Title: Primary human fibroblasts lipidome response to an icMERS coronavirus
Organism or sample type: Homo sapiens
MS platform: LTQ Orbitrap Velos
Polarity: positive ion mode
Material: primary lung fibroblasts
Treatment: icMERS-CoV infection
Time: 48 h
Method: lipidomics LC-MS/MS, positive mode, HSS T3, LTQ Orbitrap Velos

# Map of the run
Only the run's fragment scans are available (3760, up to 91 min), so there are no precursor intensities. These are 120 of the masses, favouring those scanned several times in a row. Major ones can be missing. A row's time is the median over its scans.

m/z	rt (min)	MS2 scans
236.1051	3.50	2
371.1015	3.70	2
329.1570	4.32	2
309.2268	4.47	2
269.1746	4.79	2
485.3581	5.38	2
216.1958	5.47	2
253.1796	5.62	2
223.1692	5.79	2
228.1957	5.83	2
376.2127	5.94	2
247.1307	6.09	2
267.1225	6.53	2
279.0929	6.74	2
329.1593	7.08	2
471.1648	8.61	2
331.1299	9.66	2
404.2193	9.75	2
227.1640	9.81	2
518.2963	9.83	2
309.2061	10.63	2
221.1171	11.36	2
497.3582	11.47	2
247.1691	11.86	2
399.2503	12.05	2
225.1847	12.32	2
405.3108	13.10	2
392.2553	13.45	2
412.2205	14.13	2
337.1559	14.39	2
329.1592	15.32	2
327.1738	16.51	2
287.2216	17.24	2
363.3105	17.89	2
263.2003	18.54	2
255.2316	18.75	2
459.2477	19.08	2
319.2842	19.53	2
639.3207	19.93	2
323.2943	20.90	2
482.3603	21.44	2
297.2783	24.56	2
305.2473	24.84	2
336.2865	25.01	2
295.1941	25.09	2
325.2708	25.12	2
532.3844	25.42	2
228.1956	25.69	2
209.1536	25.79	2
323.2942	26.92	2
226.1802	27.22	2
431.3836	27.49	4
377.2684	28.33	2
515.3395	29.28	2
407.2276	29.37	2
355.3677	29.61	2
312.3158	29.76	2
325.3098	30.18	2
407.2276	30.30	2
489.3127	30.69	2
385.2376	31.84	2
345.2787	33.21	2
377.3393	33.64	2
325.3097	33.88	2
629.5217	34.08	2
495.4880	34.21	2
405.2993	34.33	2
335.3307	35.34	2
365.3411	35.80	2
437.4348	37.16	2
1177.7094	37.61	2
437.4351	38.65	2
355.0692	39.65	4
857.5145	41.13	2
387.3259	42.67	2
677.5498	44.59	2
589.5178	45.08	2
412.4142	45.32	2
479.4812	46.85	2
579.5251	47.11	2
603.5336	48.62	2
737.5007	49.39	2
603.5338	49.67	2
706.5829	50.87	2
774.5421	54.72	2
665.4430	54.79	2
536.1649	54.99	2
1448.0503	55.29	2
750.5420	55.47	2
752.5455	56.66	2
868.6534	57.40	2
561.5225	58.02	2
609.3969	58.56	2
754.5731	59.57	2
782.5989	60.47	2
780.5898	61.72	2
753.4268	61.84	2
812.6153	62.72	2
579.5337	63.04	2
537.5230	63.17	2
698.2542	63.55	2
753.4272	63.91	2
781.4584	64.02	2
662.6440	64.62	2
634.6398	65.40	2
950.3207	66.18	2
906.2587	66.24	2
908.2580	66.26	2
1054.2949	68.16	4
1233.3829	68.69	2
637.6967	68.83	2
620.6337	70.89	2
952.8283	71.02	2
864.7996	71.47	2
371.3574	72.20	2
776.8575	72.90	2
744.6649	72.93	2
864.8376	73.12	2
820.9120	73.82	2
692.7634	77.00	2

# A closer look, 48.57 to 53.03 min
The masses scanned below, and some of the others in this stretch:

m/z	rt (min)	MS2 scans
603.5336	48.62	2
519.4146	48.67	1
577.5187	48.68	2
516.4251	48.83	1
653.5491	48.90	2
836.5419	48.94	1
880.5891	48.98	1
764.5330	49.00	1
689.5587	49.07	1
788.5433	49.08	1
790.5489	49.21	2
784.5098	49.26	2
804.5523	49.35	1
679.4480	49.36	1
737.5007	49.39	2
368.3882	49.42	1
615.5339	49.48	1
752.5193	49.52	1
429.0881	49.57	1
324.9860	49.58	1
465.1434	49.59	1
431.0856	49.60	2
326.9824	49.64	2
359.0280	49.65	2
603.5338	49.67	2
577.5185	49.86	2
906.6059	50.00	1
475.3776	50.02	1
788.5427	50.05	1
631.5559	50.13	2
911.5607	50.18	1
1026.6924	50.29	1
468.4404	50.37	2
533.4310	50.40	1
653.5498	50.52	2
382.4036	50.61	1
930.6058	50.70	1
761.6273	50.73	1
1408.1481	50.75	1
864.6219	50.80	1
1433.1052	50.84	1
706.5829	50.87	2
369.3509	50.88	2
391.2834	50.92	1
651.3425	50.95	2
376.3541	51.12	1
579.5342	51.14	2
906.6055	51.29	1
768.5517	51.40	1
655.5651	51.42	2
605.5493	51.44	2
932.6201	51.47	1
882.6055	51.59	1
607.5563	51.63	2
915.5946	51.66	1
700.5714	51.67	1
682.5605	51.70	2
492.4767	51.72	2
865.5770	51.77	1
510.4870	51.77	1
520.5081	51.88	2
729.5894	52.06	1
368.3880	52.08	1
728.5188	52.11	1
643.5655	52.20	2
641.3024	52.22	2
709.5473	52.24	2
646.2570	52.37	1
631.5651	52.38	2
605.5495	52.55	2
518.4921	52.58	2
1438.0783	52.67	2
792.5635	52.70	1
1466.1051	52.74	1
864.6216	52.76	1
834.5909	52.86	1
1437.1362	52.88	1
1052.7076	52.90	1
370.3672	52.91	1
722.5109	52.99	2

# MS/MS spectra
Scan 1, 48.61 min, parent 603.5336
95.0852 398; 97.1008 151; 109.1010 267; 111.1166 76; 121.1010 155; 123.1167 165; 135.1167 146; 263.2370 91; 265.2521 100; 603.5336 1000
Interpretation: C39H71O4+; most likely C39H72O5 as [M+H-H2O]+. No structure assigned. Class: Glycerolipids.
Peak formulas, by exact mass:
  95.0852: C7H11+
  97.1008: C7H13+
  109.1010: C8H13+
  111.1166: C8H15+
  121.1010: C9H13+
  123.1167: C9H15+
  135.1167: C10H15+
  263.2370: C18H31O+
  265.2521: C18H33O+
  603.5336: C39H71O4+ precursor

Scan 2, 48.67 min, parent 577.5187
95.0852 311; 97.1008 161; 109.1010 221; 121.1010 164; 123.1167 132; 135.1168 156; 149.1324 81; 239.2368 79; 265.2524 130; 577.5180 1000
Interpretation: The ion is C37H69O4+.
Peak formulas, by exact mass:
  95.0852: C7H11+
  97.1008: C7H13+
  109.1010: C8H13+
  121.1010: C9H13+
  123.1167: C9H15+
  135.1168: C10H15+
  149.1324: C11H17+
  239.2368: C16H31O+
  265.2524: C18H33O+
  577.5180: C37H69O4+ precursor

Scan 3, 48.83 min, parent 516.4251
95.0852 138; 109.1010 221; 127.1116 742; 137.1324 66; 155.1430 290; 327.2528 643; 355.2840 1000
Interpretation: C29H58NO6+; most likely C29H54O6 as [M+NH4]+. No structure assigned. Class: Glycerolipids.
Peak formulas, by exact mass:
  95.0852: C7H11+
  109.1010: C8H13+
  127.1116: C8H15O+
  137.1324: C10H17+
  155.1430: C10H19O+
  327.2528: C19H35O4+ loss of C10H23NO2
  355.2840: C21H39O4+ loss of C8H19NO2

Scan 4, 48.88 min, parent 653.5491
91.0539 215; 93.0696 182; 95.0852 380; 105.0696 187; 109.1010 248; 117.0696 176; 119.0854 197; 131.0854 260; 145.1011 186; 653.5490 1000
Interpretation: The ion is C43H73O4+. Class: Glycerolipids.
Peak formulas, by exact mass:
  91.0539: C7H7+
  93.0696: C7H9+
  95.0852: C7H11+
  105.0696: C8H9+
  109.1010: C8H13+
  117.0696: C9H9+
  119.0854: C9H11+
  131.0854: C10H11+
  145.1011: C11H13+
  653.5490: C43H73O4+ precursor

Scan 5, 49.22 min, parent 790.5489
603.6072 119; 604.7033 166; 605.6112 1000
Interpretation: A weak lead: SHexCer 36:1;O2, C42H81NO11S, [M+H-H2O]+.
Peak formulas, by exact mass:
  603.6072: C41H79O2+ loss of CHNO8S

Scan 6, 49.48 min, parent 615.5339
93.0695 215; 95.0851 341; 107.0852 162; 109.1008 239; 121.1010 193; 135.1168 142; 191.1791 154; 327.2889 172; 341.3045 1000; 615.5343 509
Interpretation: Best ion formula, uncertain: C40H71O4+. Class: Glycerolipids.
Peak formulas, by exact mass:
  93.0695: C7H9+
  95.0851: C7H11+
  107.0852: C8H11+
  109.1008: C8H13+
  121.1010: C9H13+
  135.1168: C10H15+
  191.1791: C14H23+
  327.2889: C20H39O3+
  341.3045: C21H41O3+
  615.5343: C40H71O4+ precursor

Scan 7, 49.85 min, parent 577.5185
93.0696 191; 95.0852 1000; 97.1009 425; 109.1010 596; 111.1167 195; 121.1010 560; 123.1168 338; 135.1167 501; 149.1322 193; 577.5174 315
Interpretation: The ion is C37H69O4+. Class: Glycerolipids.
Peak formulas, by exact mass:
  93.0696: C7H9+
  95.0852: C7H11+
  97.1009: C7H13+
  109.1010: C8H13+
  111.1167: C8H15+
  121.1010: C9H13+
  123.1168: C9H15+
  135.1167: C10H15+
  149.1322: C11H17+
  577.5174: C37H69O4+ precursor

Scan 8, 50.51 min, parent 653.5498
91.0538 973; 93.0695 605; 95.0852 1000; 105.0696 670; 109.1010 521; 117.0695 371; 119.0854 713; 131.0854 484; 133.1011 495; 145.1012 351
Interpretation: The ion is C43H73O4+. Class: Glycerolipids.
Peak formulas, by exact mass:
  91.0538: C7H7+
  93.0695: C7H9+
  95.0852: C7H11+
  105.0696: C8H9+
  109.1010: C8H13+
  117.0695: C9H9+
  119.0854: C9H11+
  131.0854: C10H11+
  133.1011: C10H13+
  145.1012: C11H13+

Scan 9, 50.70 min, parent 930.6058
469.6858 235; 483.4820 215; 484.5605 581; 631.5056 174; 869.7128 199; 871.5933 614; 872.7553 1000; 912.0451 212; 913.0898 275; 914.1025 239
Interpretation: Best ion formula, uncertain: C49H89NO13P+. Some main peaks are unassigned, so the spectrum may be mixed.

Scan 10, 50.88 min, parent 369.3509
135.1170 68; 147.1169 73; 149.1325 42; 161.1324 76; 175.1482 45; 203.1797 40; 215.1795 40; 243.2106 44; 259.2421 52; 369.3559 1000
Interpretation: The ion is C27H45+. Class: Steroids and steroid derivatives.
Peak formulas, by exact mass:
  135.1170: C10H15+
  147.1169: C11H15+
  149.1325: C11H17+
  161.1324: C12H17+
  175.1482: C13H19+ loss of C14H26
  203.1797: C15H23+ loss of C12H22
  215.1795: C16H23+ loss of C11H22
  243.2106: C18H27+ loss of C9H18
  259.2421: C19H31+ loss of C8H14

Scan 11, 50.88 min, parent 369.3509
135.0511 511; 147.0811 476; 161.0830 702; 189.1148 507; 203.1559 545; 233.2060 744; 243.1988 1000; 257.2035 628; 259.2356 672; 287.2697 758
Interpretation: The ion is C27H45+. A better scan would help confirm this. Some main peaks are unassigned, so the spectrum may be mixed.

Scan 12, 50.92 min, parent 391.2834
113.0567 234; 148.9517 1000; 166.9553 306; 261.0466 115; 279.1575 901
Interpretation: C24H39O4+; most likely C24H38O4 as [M+H]+. No structure assigned. Some main peaks are unassigned, so the spectrum may be mixed.

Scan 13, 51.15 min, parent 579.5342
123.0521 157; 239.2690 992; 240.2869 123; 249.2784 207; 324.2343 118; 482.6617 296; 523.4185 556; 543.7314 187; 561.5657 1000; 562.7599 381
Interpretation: The ion is C37H71O4+. A better scan would help confirm this. Some main peaks are unassigned, so the spectrum may be mixed.

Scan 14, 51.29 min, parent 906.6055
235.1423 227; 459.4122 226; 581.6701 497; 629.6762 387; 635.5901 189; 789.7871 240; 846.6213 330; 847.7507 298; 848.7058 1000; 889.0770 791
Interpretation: Best ion formula, uncertain: C47H89NO13P+. Some main peaks are unassigned, so the spectrum may be mixed.

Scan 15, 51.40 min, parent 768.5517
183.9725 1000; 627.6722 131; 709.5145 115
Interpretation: Best ion formula, uncertain: C43H79NO8P+. Some main peaks are unassigned, so the spectrum may be mixed.

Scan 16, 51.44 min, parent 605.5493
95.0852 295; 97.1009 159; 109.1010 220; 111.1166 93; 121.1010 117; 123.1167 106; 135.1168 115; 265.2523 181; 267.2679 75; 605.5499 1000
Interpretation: The ion is C39H73O4+. Class: Glycerolipids.
Peak formulas, by exact mass:
  95.0852: C7H11+
  97.1009: C7H13+
  109.1010: C8H13+
  111.1166: C8H15+
  121.1010: C9H13+
  123.1167: C9H15+
  135.1168: C10H15+
  265.2523: C18H33O+
  267.2679: C18H35O+
  605.5499: C39H73O4+ precursor

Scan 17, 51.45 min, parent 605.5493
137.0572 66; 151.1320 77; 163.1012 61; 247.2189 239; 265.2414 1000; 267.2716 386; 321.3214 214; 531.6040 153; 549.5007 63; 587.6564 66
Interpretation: The ion is C39H73O4+. A better scan would help confirm this. Some main peaks are unassigned, so the spectrum may be mixed.

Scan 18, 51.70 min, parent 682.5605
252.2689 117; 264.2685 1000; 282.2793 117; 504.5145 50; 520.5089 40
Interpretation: A weak lead: HexCer 34:1;O2, C40H77NO8, [M+H-H2O]+.
Peak formulas, by exact mass:
  252.2689: C17H34N+
  264.2685: C18H34N+
  282.2793: C18H36NO+
  504.5145: C34H66NO+ loss of C6H10O6
  520.5089: C34H66NO2+ loss of C6H10O5

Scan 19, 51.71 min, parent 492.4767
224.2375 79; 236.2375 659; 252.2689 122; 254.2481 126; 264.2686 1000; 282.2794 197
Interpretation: Fragments are those of a ceramide. Mass fits Cer 32:1;O2, C32H63NO3, as [M+H-H2O]+.
Peak formulas, by exact mass:
  224.2375: C15H30N+
  236.2375: C16H30N+
  252.2689: C17H34N+
  254.2481: C16H32NO+
  264.2686: C18H34N+
  282.2794: C18H36NO+

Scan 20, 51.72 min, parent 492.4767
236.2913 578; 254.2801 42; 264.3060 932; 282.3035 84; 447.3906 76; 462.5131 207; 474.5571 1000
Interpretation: The ion is C32H62NO2+. A better scan would help confirm this. Some main peaks are unassigned, so the spectrum may be mixed.

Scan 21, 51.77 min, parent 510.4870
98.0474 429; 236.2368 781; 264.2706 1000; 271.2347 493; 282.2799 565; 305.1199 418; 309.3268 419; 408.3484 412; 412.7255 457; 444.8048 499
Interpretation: Appears at about the same time as scan 19, and together they fit one molecule, C32H63NO3, as [M+H-H2O]+ there and [M+H]+ here. That would make the ion C32H64NO3+.

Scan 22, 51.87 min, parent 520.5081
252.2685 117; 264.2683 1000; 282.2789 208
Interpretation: Cer 18:1;O2/16:0, C34H67NO3, [M+H-H2O]+; ceramide by its class-specific fragments.
Peak formulas, by exact mass:
  252.2685: C17H34N+
  264.2683: C18H34N+
  282.2789: C18H36NO+

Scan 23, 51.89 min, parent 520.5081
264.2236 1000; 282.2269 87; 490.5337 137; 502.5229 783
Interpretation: The ion is C34H66NO2+. A better scan would help confirm this. Some main peaks are unassigned, so the spectrum may be mixed.

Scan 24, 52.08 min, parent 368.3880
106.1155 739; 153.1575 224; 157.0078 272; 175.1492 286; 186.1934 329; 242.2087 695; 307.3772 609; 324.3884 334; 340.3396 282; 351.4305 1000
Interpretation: Best ion formula, uncertain: C24H50NO+. Some main peaks are unassigned, so the spectrum may be mixed.

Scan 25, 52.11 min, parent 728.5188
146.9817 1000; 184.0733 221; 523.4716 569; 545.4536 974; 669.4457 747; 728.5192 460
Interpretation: C38H76NNaO8P+; most likely C38H76NO8P as [M+Na]+. No structure assigned. Class: Glycerophospholipids.
Peak formulas, by exact mass:
  146.9817: C2H5NaO4P+
  669.4457: C35H67NaO8P+ loss of C3H9N
  728.5192: C38H76NNaO8P+ precursor

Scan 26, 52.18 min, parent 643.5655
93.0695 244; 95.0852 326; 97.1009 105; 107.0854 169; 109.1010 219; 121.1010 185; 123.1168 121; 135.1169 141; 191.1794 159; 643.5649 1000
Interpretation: Best ion formula, uncertain: C42H75O4+.
Peak formulas, by exact mass:
  93.0695: C7H9+
  95.0852: C7H11+
  97.1009: C7H13+
  107.0854: C8H11+
  109.1010: C8H13+
  121.1010: C9H13+
  123.1168: C9H15+
  135.1169: C10H15+
  191.1794: C14H23+
  643.5649: C42H75O4+ precursor

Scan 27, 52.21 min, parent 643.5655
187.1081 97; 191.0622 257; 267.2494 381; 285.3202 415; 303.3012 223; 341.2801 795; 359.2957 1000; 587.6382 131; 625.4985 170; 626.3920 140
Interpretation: Best ion formula, uncertain: C42H75O4+. Some main peaks are unassigned, so the spectrum may be mixed.

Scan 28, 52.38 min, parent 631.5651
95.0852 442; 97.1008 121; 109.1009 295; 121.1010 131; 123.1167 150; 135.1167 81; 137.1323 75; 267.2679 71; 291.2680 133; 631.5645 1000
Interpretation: Best ion formula, uncertain: C41H75O4+.
Peak formulas, by exact mass:
  95.0852: C7H11+
  97.1008: C7H13+
  109.1009: C8H13+
  121.1010: C9H13+
  123.1167: C9H15+
  135.1167: C10H15+
  137.1323: C10H17+
  267.2679: C18H35O+
  291.2680: C20H35O+
  631.5645: C41H75O4+ precursor

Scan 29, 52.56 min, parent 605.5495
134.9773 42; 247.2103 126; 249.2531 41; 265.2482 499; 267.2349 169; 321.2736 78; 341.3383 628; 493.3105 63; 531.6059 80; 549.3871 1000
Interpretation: Best ion formula, uncertain: C39H73O4+. Some main peaks are unassigned, so the spectrum may be mixed.

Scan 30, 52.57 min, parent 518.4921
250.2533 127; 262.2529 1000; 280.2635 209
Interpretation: The ion is C34H64NO2+. Class: Sphingolipids.
Peak formulas, by exact mass:
  250.2533: C17H32N+
  262.2529: C18H32N+
  280.2635: C18H34NO+

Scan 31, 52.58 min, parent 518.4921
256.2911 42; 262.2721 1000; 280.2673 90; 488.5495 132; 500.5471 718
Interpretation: The ion is C34H64NO2+. A better scan would help confirm this. Some main peaks are unassigned, so the spectrum may be mixed.

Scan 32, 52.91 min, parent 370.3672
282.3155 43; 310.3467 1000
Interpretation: The ion is C23H48NO2+. Class: Fatty Acyls.
Peak formulas, by exact mass:
  282.3155: C19H40N+ loss of C4H8O2
  310.3467: C21H44N+ loss of C2H4O2

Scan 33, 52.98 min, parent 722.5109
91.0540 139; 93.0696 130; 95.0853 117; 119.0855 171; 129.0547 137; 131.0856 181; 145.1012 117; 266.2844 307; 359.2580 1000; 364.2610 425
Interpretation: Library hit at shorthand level: PE O-36:6 | C41H72NO7P | [M+H]+. Belongs to ether phosphatidylethanolamine.
Peak formulas, by exact mass:
  91.0540: C7H7+
  93.0696: C7H9+
  95.0853: C7H11+
  119.0855: C9H11+
  129.0547: C6H9O3+
  131.0856: C10H11+
  145.1012: C11H13+
  266.2844: C18H36N+
  359.2580: C23H35O3+
  364.2610: C18H39NO4P+

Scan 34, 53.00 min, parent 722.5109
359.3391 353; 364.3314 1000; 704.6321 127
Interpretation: The ion is C41H73NO7P+. A better scan would help confirm this.

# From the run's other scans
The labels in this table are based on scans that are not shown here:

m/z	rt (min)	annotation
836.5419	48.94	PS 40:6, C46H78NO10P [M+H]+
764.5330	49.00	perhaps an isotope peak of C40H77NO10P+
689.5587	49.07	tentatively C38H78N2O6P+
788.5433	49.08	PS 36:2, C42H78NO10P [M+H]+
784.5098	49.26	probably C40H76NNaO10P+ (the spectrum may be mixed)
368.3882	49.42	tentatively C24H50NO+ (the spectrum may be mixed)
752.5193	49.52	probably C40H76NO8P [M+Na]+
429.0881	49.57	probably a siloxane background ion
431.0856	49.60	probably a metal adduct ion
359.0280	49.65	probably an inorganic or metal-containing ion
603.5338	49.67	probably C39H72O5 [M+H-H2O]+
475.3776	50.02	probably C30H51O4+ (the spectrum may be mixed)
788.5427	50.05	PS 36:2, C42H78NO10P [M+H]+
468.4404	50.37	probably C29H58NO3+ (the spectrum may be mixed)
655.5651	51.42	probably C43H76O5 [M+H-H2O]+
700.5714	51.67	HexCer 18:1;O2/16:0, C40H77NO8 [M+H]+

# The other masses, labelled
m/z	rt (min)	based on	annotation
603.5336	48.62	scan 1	probably C39H72O5 [M+H-H2O]+
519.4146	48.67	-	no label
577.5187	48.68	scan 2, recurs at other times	C37H69O4+ (perhaps background, or a peak's tail)
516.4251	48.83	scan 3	probably C29H54O6 [M+NH4]+
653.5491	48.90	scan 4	C43H73O4+
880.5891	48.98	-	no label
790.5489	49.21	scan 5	tentatively SHexCer 36:1;O2, C42H81NO11S [M+H-H2O]+
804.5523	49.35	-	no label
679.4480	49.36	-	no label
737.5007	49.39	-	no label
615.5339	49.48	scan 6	tentatively C40H71O4+
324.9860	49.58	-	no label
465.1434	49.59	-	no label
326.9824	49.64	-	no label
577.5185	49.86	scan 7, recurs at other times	C37H69O4+ (perhaps background, or a peak's tail)
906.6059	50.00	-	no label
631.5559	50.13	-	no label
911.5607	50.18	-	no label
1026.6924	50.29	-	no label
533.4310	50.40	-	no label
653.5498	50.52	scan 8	C43H73O4+
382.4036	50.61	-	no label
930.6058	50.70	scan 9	tentatively C49H89NO13P+ (the spectrum may be mixed)
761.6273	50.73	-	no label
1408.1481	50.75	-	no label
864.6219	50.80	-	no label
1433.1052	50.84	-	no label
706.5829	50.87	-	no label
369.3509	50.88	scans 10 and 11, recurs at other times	C27H45+ (perhaps background, or a peak's tail)
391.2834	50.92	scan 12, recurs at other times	probably C24H38O4 [M+H]+ (the spectrum may be mixed) (perhaps background, or a peak's tail)
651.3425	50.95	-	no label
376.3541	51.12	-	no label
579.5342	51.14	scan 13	probably C37H71O4+ (the spectrum may be mixed)
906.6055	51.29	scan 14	tentatively C47H89NO13P+ (the spectrum may be mixed)
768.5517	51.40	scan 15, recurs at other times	tentatively C43H79NO8P+ (the spectrum may be mixed) (perhaps background, or a peak's tail)
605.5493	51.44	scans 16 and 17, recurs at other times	C39H73O4+ (perhaps background, or a peak's tail)
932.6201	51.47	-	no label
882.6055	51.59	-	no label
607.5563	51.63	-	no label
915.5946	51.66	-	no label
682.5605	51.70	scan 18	tentatively HexCer 34:1;O2, C40H77NO8 [M+H-H2O]+
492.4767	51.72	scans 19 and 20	Cer 32:1;O2, C32H63NO3 [M+H-H2O]+
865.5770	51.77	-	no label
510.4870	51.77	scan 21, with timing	probably [M+H]+ of the molecule that gives 492.4767 (Cer 32:1;O2)
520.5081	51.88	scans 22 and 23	Cer 18:1;O2/16:0, C34H67NO3 [M+H-H2O]+
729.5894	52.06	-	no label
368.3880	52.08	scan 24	tentatively C24H50NO+ (the spectrum may be mixed)
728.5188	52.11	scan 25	probably C38H76NO8P [M+Na]+
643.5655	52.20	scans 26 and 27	tentatively C42H75O4+
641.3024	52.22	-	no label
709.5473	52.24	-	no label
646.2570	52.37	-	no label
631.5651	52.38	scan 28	tentatively C41H75O4+
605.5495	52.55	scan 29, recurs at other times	tentatively C39H73O4+ (the spectrum may be mixed) (perhaps background, or a peak's tail)
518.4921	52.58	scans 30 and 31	C34H64NO2+
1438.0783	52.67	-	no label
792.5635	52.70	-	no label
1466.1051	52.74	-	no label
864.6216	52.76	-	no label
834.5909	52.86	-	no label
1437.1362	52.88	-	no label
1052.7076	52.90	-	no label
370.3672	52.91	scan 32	C23H48NO2+
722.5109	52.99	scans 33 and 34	putatively PE O-36:6, C41H72NO7P [M+H]+

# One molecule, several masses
- At 51.72 min, 2 masses probably come from one molecule, Cer 32:1;O2 (C32H63NO3): 492.4767 [M+H-H2O]+ and 510.4870 [M+H]+.